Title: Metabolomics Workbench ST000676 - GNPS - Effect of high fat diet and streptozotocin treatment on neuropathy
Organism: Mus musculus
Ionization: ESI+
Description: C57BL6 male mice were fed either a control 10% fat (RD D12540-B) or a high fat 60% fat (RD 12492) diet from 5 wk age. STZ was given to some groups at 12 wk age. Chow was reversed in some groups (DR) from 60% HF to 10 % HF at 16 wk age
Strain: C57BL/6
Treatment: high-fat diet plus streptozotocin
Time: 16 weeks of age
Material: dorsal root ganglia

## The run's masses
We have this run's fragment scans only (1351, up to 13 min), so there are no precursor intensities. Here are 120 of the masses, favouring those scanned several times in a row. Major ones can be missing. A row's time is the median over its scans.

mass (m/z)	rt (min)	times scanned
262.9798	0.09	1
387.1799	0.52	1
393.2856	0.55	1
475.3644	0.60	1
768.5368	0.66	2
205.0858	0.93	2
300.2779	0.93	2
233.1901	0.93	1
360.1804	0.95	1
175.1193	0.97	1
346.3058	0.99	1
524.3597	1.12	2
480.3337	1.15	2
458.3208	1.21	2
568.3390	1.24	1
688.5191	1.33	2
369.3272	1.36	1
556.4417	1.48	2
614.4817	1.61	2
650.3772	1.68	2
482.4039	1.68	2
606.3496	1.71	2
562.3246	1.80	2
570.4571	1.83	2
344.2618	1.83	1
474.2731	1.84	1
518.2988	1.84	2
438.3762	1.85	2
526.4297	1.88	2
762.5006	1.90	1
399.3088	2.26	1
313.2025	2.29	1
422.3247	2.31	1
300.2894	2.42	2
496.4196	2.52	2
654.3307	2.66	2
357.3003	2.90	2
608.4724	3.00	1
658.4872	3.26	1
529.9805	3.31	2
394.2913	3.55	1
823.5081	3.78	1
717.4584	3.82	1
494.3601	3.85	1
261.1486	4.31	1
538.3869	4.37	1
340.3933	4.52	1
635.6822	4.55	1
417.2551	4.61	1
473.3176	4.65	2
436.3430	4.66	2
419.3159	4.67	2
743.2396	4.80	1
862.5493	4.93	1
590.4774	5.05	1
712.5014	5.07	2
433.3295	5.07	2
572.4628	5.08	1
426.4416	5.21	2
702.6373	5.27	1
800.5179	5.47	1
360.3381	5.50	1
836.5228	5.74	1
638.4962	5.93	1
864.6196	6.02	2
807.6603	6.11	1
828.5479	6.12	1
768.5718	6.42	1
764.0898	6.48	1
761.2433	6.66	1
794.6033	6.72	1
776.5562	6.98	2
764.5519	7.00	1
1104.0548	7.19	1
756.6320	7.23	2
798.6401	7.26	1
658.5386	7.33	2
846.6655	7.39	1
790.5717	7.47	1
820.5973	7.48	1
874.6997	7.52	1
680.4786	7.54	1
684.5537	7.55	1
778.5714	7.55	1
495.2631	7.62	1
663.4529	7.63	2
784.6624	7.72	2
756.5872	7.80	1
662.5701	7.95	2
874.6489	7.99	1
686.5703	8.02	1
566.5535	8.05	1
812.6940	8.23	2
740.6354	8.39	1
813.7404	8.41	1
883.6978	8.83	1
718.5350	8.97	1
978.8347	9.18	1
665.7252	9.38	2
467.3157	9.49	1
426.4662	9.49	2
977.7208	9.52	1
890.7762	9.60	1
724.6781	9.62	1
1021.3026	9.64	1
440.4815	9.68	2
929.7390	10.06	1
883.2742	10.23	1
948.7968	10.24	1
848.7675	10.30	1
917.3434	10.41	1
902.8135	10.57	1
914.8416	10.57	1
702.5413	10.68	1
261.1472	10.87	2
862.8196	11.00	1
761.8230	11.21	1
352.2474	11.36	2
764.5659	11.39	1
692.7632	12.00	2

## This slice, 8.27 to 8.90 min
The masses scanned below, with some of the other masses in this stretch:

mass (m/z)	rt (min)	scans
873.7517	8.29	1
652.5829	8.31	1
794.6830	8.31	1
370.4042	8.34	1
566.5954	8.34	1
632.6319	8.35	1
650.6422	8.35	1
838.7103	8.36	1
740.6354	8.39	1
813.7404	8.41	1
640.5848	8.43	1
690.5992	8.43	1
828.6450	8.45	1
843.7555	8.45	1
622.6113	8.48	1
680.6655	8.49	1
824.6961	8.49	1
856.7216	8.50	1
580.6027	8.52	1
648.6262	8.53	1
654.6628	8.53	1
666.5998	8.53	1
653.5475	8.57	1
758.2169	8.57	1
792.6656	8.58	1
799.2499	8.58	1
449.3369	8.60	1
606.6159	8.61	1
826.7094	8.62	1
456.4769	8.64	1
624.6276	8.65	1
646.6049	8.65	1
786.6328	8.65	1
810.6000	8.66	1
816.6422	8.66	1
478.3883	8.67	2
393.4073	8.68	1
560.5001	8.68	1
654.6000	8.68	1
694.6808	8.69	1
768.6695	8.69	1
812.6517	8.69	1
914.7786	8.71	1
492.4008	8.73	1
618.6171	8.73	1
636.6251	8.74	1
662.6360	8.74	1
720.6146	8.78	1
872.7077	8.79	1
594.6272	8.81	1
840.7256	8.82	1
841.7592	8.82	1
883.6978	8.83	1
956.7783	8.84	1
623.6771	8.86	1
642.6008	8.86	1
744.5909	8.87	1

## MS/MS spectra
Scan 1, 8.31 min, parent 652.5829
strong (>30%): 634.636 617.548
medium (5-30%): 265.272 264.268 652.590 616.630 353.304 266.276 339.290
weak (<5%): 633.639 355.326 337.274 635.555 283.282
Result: Ion formula C40H78NO5+; adduct and structure open. This scan alone may not settle the call. Much of the strong signal is not assigned to this ion.

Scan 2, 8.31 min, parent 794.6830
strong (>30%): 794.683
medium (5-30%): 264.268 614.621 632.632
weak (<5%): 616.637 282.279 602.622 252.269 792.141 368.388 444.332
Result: Ion C48H92NO7+, likely [M+H-H2O]+ of C48H93NO8; structure open.
Assigned peaks:
- 794.683 precursor
- 632.632 C42H82NO2+
- 616.637 C42H82NO+
- 614.621 C42H80NO+
- 602.622 C41H80NO+
- 444.332 C24H46NO6+
- 368.388 C24H50NO+
- 282.279 C18H36NO+
- 264.268 C18H34N+
- 252.269 C17H34N+

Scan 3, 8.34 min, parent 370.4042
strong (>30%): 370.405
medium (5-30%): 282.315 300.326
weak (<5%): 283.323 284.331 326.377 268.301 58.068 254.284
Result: Ion formula C24H52NO+; adduct and structure open. Likely class: Organonitrogen compounds.
Assigned peaks:
- 370.405 precursor
- 326.377 C22H48N+ (loss of C2H4O)
- 300.326 C19H42NO+ (loss of C5H10)
- 284.331 C19H42N+ (loss of C5H10O)
- 282.315 C19H40N+ (loss of C5H12O)

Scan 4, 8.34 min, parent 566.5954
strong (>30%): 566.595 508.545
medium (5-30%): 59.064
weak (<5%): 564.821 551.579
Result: Likely inorganic or metal-containing ion. This scan alone may not settle the call.

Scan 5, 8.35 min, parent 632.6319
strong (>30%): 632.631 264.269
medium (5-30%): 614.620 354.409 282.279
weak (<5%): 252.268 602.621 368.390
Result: Ion formula C42H82NO2+; adduct and structure open.
Assigned peaks:
- 632.631 precursor
- 614.620 C42H80NO+ (loss of H2O)
- 602.621 C41H80NO+ (loss of CH2O)
- 354.409 C24H52N+
- 282.279 C18H36NO+
- 264.269 C18H34N+
- 252.268 C17H34N+

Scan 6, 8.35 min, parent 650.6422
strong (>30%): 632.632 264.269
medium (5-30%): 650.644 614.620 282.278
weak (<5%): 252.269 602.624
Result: Level 3: Cer 18:1;O2/24:0 | C42H83NO3 | [M+H]+. Double-bond positions are not determined.
Assigned peaks:
- 650.644 precursor
- 632.632 C42H82NO2+ (loss of H2O)
- 614.620 C42H80NO+ (loss of 2 H2O)
- 282.278 C18H36NO+
- 264.269 C18H34N+
- 252.269 C17H34N+

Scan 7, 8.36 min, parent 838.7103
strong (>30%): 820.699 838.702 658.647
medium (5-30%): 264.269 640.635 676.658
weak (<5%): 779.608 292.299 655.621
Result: Neutral losses: H2O to 820.699, C6H12O6 to 658.647. Formula: undetermined. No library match.

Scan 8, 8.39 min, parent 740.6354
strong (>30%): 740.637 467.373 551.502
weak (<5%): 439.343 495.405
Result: Ion formula probably C44H86NO7+.
Assigned peaks:
- 740.637 precursor
- 551.502 C35H67O4+
- 467.373 C28H51O5+

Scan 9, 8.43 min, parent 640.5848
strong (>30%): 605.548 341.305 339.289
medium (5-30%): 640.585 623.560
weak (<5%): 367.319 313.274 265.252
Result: [M+NH4]+ of DG 18:0_18:1, C39H74O5 (rule-based lipid annotation).
Assigned peaks:
- 640.585 precursor
- 623.560 C39H75O5+ (loss of NH3)
- 605.548 C39H73O4+ (loss of H2O + NH3)
- 341.305 C21H41O3+
- 339.289 C21H39O3+

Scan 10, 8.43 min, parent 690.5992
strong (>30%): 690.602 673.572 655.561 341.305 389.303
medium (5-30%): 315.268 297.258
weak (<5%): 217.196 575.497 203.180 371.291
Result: DG 18:0_22:4, C43H76O5, [M+NH4]+; diacylglycerol by its class-specific fragments. Double-bond positions are not determined.
Assigned peaks:
- 690.602 precursor
- 673.572 C43H77O5+ (loss of NH3)
- 655.561 C43H75O4+ (loss of H2O + NH3)
- 389.303 C25H41O3+
- 341.305 C21H41O3+
- 315.268 C22H35O+
- 297.258 C22H33+

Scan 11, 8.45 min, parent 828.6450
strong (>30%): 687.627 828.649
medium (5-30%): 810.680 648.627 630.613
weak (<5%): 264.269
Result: PE 42:2, C47H90NO8P, [M+H]+; phosphatidylethanolamine by its class-specific fragments.
Assigned peaks:
- 828.649 precursor
- 687.627 C45H83O4+
- 648.627 C42H82NO3+

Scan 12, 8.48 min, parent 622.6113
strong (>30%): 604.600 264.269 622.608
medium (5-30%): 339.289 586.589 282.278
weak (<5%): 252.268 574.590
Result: Cer 18:1;O2/22:0, C40H79NO3, [M+H]+; ceramide by its class-specific fragments.
Assigned peaks:
- 622.608 precursor
- 604.600 C40H78NO2+ (loss of H2O)
- 586.589 C40H76NO+ (loss of 2 H2O)
- 339.289 C21H39O3+
- 282.278 C18H36NO+
- 264.269 C18H34N+

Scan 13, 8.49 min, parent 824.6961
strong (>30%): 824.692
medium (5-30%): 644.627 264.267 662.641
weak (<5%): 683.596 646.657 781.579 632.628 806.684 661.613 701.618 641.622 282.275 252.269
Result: hexosylceramide; HexCer 18:1;O2/25:1; C49H93NO8; [M+H]+. Double-bond positions are not determined.
Assigned peaks:
- 824.692 precursor
- 806.684 C49H92NO7+ (loss of H2O)
- 662.641 C43H84NO3+
- 661.613 C43H81O4+
- 641.622 C44H81O2+
- 264.267 C18H34N+
- 252.269 C17H34N+

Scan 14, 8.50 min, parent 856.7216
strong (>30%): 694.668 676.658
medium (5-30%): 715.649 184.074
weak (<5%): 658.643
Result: Lipid HexCer 44:0;O4 (C50H99NO10, [M+H-H2O]+); chains and positions are not fixed.
Assigned peaks:
- 715.649 C43H87O7+
- 694.668 C44H88NO4+
- 676.658 C44H86NO3+

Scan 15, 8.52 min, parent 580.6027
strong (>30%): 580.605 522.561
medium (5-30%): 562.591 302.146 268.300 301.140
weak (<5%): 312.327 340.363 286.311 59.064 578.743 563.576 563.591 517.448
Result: Ion C38H78NO2+, likely [M+H]+ of C38H77NO2; structure open. This scan alone may not settle the call.
Structure candidates for C38H77NO2 [M+H]+, most likely first:
- N-[(2S,3R)-3-hydroxyoctadecan-2-yl]icosanamide, CCCCCCCCCCCCCCCCCCCC(=O)NC(C)C(O)CCCCCCCCCCCCCCC 0.26
- N-(1-hydroxyoctadecan-2-yl)icosanamide, CCCCCCCCCCCCCCCCCCCC(=O)NC(CO)CCCCCCCCCCCCCCCC 0.09
- none of these 0.65
Assigned peaks:
- 580.605 precursor
- 563.576 C38H75O2+ (loss of NH3)
- 562.591 C38H76NO+ (loss of H2O)
- 522.561 C35H72NO+ (loss of C3H6O)
- 312.327 C20H42NO+
- 286.311 C18H40NO+
- 268.300 C18H38N+

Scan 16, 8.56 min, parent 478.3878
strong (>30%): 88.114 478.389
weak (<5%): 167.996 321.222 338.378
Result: Ion formula probably C29H52NO4+. This scan alone may not settle the call.

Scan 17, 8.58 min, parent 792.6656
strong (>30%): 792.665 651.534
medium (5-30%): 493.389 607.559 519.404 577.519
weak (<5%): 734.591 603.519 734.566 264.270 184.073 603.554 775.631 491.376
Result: Ion formula probably C48H90NO7+.

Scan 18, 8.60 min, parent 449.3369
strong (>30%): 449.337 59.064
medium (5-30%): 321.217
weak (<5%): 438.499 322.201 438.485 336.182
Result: Ion formula probably C26H45N2O4+. This ion alone may not settle the call.

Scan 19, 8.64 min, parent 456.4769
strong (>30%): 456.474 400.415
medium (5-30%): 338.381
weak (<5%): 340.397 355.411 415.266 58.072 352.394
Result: Ion formula C29H62NO2+; adduct and structure open. This scan alone may not settle the call.
Assigned peaks:
- 456.474 precursor
- 400.415 C25H54NO2+ (loss of C4H8)

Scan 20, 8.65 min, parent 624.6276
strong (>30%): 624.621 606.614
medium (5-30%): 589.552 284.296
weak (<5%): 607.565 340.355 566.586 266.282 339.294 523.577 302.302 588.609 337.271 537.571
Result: Candidate ion formulas, none certain: C40H82NO3+, score 0.94. The first would be C40H81NO3 as [M+H]+. If C40H82NO3+: fragment formulas: 606.614 C40H80NO2+, 588.609 C40H78NO+, 566.586 C37H76NO2+, 340.355 C22H46NO+, 284.296 C18H38NO+. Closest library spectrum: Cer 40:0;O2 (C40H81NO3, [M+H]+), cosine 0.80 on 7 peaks; too weak to name it.

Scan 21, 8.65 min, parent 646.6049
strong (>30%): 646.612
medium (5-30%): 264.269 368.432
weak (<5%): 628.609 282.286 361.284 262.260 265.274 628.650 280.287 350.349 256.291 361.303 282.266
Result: Ion formula C40H81NNaO3+; adduct and structure open. This ion alone may not settle the call.

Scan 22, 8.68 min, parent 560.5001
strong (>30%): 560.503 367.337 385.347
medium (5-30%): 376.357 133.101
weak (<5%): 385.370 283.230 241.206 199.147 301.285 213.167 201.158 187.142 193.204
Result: Ion formula probably C36H66NO3+.

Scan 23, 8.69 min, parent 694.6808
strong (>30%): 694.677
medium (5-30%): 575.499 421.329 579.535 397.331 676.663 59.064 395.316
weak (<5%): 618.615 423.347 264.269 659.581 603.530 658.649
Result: Likely inorganic or metal-containing ion. This scan alone may not settle the call.

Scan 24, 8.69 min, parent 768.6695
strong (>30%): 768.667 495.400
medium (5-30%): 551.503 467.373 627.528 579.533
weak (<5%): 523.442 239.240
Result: Ion formula probably C46H90NO7+.

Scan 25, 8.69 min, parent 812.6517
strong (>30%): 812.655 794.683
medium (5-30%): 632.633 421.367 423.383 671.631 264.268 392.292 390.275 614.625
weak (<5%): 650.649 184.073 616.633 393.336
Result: Ion formula C47H91NO7P+; adduct and structure open.
Assigned peaks:
- 812.655 precursor
- 671.631 C45H83O3+
- 632.633 C42H82NO2+
- 614.625 C42H80NO+
- 423.383 C27H51O3+
- 421.367 C27H49O3+
- 390.275 C20H41NO4P+
- 264.268 C18H34N+

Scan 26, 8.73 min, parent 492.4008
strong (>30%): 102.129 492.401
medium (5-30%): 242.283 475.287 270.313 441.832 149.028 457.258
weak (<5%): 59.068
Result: Ion formula probably C30H54NO4+. This scan alone may not settle the call.

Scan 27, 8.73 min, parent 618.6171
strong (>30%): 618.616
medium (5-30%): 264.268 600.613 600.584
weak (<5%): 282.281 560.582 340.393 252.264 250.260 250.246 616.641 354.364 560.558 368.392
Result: Ion formula C41H80NO2+; adduct and structure open.
Assigned peaks:
- 618.616 precursor
- 600.613 C41H78NO+ (loss of H2O)
- 340.393 C23H50N+
- 282.281 C18H36NO+
- 264.268 C18H34N+

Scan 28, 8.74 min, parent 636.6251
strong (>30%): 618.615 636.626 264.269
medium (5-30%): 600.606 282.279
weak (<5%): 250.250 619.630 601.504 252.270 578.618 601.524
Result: ceramide; Cer 18:1;O2/23:0; C41H81NO3; [M+H]+.
Assigned peaks:
- 636.626 precursor
- 618.615 C41H80NO2+ (loss of H2O)
- 600.606 C41H78NO+ (loss of 2 H2O)
- 282.279 C18H36NO+
- 264.269 C18H34N+

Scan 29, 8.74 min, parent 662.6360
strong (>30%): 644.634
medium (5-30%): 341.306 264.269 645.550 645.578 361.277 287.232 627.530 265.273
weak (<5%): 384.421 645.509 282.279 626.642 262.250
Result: Tentatively the lipid Cer 43:2;O2 (C43H83NO3, [M+H]+).
Assigned peaks:
- 644.634 C43H82NO2+ (loss of H2O)
- 384.421 C25H54NO+
- 341.306 C21H41O3+
- 264.269 C18H34N+

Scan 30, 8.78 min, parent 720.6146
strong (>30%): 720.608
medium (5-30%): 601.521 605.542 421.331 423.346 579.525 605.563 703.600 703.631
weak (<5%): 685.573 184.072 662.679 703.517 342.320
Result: Ion formula C44H82NO6+; adduct and structure open. This scan alone may not settle the call.
Assigned peaks:
- 720.608 precursor
- 685.573 C44H77O5+ (loss of H2O + NH3)
- 605.563 C43H73O+
- 601.521 C39H69O4+
- 423.346 C26H47O4+
- 421.331 C26H45O4+

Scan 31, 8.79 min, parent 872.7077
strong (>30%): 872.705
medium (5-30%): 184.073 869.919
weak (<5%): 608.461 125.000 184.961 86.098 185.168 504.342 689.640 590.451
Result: PC 42:1, C50H98NO8P, [M+H]+; phosphatidylcholine by its class-specific fragments.
Assigned peaks:
- 872.705 precursor
- 608.461 C32H67NO7P+
- 184.073 C5H15NO4P+
- 125.000 C2H6O4P+

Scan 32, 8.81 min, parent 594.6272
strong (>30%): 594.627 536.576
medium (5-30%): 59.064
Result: Likely inorganic or metal-containing ion.

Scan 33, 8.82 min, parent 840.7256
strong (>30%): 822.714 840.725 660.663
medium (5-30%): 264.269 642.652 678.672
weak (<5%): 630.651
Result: Ion C50H98NO8+, likely [M+H]+ of C50H97NO8; structure open.
Assigned peaks:
- 840.725 precursor
- 822.714 C50H96NO7+ (loss of H2O)
- 678.672 C44H88NO3+
- 660.663 C44H86NO2+
- 642.652 C44H84NO+
- 264.269 C18H34N+

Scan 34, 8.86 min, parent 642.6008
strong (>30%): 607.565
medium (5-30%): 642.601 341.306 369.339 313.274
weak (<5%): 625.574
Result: Ion C39H80NO5+, likely [M+NH4]+ of C39H76O5; structure open.
Assigned peaks:
- 642.601 precursor
- 607.565 C39H75O4+ (loss of H2O + NH3)
- 369.339 C23H45O3+
- 341.306 C21H41O3+
- 313.274 C19H37O3+

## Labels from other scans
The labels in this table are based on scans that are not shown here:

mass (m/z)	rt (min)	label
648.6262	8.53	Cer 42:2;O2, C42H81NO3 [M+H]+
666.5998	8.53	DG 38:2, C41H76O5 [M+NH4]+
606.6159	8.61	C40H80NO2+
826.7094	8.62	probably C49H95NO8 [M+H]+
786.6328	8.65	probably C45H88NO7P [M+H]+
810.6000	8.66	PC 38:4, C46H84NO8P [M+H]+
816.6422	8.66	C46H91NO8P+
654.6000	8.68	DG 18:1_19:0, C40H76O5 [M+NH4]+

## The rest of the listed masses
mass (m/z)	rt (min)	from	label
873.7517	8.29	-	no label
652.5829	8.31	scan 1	probably C40H78NO5+ (the spectrum may be mixed)
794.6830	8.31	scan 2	probably C48H93NO8 [M+H-H2O]+
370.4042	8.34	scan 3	C24H52NO+
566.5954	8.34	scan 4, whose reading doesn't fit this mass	no label
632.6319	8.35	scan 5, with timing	probably [M+H-H2O]+ of the molecule that gives 650.6422 (Cer 18:1;O2/24:0)
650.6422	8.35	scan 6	Cer 18:1;O2/24:0, C42H83NO3 [M+H]+
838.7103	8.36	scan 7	no label
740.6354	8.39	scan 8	tentatively C44H86NO7+
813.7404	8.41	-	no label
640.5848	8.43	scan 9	DG 18:0_18:1, C39H74O5 [M+NH4]+
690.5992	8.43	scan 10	DG 18:0_22:4, C43H76O5 [M+NH4]+
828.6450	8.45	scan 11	PE 42:2, C47H90NO8P [M+H]+
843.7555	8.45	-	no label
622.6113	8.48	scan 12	Cer 18:1;O2/22:0, C40H79NO3 [M+H]+
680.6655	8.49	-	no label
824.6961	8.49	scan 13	HexCer 18:1;O2/25:1, C49H93NO8 [M+H]+
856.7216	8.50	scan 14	HexCer 44:0;O4, C50H99NO10 [M+H-H2O]+
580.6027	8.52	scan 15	probably C38H77NO2 [M+H]+
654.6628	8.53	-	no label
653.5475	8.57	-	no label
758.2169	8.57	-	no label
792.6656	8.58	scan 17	tentatively C48H90NO7+
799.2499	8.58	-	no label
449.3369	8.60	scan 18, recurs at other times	tentatively C26H45N2O4+ (perhaps background, or a peak's tail)
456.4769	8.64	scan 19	probably C29H62NO2+
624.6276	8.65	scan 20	no label
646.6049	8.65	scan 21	probably C40H81NNaO3+
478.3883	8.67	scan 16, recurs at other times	tentatively C29H52NO4+ (perhaps background, or a peak's tail)
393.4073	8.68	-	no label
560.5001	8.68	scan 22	tentatively C36H66NO3+
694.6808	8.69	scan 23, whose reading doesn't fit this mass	no label
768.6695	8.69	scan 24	tentatively C46H90NO7+
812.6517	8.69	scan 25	C47H91NO7P+
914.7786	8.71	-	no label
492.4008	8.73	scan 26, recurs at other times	tentatively C30H54NO4+ (perhaps background, or a peak's tail)
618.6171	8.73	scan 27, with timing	probably [M+H-H2O]+ of the molecule that gives 636.6251 (Cer 18:1;O2/23:0)
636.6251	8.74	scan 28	Cer 18:1;O2/23:0, C41H81NO3 [M+H]+
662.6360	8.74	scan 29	tentatively Cer 43:2;O2, C43H83NO3 [M+H]+
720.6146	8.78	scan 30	probably C44H82NO6+
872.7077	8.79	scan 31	PC 42:1, C50H98NO8P [M+H]+
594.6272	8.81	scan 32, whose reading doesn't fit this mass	no label
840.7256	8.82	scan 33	probably C50H97NO8 [M+H]+
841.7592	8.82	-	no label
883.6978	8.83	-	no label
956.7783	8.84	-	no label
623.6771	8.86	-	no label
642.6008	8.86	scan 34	probably C39H76O5 [M+NH4]+
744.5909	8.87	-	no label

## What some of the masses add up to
- At 8.35 min, 2 masses probably come from one molecule, Cer 18:1;O2/24:0 (C42H83NO3): 650.6422 [M+H]+ and 632.6319 [M+H-H2O]+.
- At 8.74 min, 2 masses probably come from one molecule, Cer 18:1;O2/23:0 (C41H81NO3): 636.6251 [M+H]+ and 618.6171 [M+H-H2O]+.